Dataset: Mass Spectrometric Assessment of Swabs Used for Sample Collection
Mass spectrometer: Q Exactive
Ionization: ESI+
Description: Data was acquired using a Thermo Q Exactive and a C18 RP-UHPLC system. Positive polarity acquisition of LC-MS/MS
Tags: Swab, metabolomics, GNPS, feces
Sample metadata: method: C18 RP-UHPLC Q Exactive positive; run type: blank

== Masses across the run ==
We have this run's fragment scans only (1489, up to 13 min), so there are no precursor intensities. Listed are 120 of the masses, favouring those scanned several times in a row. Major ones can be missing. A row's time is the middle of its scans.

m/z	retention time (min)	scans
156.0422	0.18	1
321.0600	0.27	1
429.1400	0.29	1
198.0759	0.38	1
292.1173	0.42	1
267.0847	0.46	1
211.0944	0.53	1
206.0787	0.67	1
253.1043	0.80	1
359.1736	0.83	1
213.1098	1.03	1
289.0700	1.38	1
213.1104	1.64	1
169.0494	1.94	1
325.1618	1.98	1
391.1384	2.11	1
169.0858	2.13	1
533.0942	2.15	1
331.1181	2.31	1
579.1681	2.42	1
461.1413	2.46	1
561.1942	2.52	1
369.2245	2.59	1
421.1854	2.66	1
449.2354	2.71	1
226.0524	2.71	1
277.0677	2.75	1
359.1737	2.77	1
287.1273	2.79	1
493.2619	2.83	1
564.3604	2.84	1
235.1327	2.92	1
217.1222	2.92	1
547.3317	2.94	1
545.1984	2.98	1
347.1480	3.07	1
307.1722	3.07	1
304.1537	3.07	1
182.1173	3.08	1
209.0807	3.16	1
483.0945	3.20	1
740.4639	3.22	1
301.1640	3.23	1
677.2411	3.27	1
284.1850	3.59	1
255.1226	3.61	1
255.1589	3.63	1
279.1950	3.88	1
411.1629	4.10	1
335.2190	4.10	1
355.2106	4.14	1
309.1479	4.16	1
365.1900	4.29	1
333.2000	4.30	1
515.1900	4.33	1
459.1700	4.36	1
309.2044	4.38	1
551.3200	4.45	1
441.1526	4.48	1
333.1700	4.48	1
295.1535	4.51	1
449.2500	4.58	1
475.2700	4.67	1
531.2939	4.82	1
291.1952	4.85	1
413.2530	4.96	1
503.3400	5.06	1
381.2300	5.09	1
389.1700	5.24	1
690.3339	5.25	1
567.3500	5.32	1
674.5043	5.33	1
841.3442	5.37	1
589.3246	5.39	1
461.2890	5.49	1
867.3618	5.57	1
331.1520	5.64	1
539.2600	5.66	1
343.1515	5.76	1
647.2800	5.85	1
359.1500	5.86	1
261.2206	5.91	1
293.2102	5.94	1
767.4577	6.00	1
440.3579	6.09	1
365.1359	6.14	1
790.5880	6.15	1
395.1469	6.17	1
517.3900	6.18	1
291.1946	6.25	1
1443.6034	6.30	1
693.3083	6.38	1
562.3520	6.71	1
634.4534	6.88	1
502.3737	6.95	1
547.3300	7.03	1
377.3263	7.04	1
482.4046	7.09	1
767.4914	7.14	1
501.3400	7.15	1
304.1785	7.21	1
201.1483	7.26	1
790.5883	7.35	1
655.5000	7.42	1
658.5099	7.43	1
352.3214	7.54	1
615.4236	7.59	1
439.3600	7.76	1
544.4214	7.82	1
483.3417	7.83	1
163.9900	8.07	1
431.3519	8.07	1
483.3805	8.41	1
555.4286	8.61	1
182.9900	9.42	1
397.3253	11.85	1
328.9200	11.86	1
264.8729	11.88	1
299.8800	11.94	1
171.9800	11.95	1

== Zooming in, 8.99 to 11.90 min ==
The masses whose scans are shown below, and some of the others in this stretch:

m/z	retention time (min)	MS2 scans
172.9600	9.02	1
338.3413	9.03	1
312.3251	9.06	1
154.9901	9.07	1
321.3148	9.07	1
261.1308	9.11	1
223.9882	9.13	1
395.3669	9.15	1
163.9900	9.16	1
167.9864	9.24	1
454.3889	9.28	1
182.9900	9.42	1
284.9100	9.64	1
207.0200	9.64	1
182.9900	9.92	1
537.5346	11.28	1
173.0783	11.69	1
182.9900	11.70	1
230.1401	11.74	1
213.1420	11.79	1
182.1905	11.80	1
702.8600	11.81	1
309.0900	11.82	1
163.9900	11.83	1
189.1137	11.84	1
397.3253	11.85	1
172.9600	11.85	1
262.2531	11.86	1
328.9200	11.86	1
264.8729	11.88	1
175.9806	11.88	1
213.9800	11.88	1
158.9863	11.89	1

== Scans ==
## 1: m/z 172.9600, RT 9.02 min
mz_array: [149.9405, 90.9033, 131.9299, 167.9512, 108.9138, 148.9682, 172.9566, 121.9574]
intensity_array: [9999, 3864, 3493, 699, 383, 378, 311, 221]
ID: Likely inorganic or metal-containing ion.

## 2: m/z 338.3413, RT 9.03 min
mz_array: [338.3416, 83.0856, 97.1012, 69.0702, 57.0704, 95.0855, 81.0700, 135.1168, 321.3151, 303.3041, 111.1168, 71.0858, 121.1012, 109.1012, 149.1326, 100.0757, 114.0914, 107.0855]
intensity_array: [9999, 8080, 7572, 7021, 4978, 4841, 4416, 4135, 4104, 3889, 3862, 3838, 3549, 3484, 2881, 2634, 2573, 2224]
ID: C22H44NO+; most likely C22H43NO as [M+H]+. No structure assigned. Class: Fatty Acyls.
Fragment ions: 57.0704 C4H9+; 69.0702 C5H9+; 71.0858 C5H11+; 81.0700 C6H9+; 83.0856 C6H11+; 95.0855 C7H11+; 97.1012 C7H13+; 100.0757 C5H10NO+; 107.0855 C8H11+; 109.1012 C8H13+; 111.1168 C8H15+; 114.0914 C6H12NO+; 121.1012 C9H13+; 135.1168 C10H15+; 149.1326 C11H17+; 303.3041 C22H39+; 321.3151 C22H41O+; 338.3416 C22H44NO+ precursor

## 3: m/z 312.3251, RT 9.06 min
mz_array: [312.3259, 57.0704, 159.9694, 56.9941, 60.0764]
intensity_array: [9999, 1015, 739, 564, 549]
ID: Composition C20H42NO+; not identified further.

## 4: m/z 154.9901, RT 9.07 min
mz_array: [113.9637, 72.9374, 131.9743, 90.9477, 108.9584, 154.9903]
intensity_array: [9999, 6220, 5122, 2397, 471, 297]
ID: Likely inorganic or metal-containing ion.

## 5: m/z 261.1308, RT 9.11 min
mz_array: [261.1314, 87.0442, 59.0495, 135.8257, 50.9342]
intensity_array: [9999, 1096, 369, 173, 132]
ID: Tentatively pentaethylene glycol, OCCOCCOCCOCCOCCO (C10H22O6, [M+Na]+). Another ion of the same compound would help confirm this.
Fragment ions: 59.0495 C3H7O+; 87.0442 C4H7O2+; 261.1314 C10H22NaO6+ precursor

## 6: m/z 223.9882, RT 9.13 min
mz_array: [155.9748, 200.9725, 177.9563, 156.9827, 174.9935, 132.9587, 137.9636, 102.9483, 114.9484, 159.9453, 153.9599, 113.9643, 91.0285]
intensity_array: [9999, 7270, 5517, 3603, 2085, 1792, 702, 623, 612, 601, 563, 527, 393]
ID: Likely inorganic or metal-containing ion.

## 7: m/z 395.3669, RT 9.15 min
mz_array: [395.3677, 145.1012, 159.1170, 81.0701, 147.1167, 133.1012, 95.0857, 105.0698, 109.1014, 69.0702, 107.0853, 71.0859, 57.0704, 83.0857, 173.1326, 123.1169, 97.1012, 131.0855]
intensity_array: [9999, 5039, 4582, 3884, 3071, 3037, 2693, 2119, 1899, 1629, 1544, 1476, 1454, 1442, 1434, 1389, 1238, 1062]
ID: C29H47+; most likely C29H50O2 as [M+H-2H2O]+. No structure assigned. Class: Steroids and steroid derivatives.
Fragment ions: 57.0704 C4H9+; 69.0702 C5H9+; 71.0859 C5H11+; 81.0701 C6H9+; 83.0857 C6H11+; 95.0857 C7H11+; 97.1012 C7H13+; 105.0698 C8H9+; 107.0853 C8H11+; 109.1014 C8H13+; 123.1169 C9H15+; 131.0855 C10H11+; 133.1012 C10H13+; 145.1012 C11H13+; 147.1167 C11H15+; 159.1170 C12H15+; 173.1326 C13H17+; 395.3677 C29H47+ precursor

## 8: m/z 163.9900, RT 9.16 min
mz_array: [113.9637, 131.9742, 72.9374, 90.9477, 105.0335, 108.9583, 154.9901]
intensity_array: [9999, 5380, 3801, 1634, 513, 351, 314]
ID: Likely inorganic or metal-containing ion.

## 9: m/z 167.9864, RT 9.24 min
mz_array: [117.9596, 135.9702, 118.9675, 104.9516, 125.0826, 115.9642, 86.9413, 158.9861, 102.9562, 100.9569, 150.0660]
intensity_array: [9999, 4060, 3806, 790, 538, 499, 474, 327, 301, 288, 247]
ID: Likely inorganic or metal-containing ion.

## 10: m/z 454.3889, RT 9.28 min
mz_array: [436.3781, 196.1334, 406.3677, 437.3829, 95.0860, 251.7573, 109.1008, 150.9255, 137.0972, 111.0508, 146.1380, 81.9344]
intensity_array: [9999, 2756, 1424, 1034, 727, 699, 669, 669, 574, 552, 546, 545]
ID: Composition C27H52NO4+; not identified further.
Fragment ions: 95.0860 C7H11+; 109.1008 C8H13+; 137.0972 C9H13O+; 196.1334 C11H18NO2+; 406.3677 C26H48NO2+; 436.3781 C27H50NO3+

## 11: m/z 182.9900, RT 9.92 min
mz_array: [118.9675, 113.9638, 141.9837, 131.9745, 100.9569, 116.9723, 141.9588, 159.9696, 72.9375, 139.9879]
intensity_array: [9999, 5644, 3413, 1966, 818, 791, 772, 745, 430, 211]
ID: Likely inorganic or metal-containing ion.

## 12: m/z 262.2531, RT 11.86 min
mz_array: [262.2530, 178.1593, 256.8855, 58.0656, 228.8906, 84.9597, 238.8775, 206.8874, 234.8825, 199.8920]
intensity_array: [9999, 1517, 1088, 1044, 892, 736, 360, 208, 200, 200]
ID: Best ion formula, uncertain: C18H32N+.

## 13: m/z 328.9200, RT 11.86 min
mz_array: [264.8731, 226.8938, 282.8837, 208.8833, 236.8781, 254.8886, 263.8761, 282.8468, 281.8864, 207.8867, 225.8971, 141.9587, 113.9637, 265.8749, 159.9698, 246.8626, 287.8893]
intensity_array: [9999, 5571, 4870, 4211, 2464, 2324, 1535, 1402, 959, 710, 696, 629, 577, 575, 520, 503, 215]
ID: Likely inorganic or metal-containing ion.

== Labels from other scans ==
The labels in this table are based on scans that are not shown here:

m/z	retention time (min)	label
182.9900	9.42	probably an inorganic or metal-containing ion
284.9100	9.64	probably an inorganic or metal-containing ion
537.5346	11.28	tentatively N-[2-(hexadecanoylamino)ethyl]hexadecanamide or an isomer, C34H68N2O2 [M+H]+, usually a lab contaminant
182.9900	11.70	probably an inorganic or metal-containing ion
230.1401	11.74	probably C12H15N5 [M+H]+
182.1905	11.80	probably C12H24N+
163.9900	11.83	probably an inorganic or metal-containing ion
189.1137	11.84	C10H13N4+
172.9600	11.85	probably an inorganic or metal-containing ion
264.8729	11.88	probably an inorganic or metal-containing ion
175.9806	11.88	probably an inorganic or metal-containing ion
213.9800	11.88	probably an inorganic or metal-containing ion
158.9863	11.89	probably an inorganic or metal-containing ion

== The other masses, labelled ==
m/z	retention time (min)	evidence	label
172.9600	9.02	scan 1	probably an inorganic or metal-containing ion
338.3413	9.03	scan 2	probably C22H43NO [M+H]+
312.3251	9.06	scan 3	probably C20H42NO+
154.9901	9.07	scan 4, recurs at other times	probably an inorganic or metal-containing ion (perhaps background, or a peak's tail)
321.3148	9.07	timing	probably [M+H-NH3]+ of the molecule that gives 338.3413 (C22H43NO)
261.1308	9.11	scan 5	tentatively pentaethylene glycol, C10H22O6 [M+Na]+, usually a lab contaminant
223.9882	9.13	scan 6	probably an inorganic or metal-containing ion
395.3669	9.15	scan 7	probably C29H50O2 [M+H-2H2O]+
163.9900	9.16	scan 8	probably an inorganic or metal-containing ion
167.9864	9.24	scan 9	probably an inorganic or metal-containing ion
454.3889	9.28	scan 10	C27H52NO4+
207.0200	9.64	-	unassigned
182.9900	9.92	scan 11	probably an inorganic or metal-containing ion
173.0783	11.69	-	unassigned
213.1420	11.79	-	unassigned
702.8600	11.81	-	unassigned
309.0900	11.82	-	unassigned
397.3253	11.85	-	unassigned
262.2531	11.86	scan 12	tentatively C18H32N+
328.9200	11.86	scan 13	probably an inorganic or metal-containing ion

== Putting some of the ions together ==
- At 9.03 min, 2 masses probably come from one molecule, C22H43NO: 338.3413 [M+H]+ and 321.3148 [M+H-NH3]+.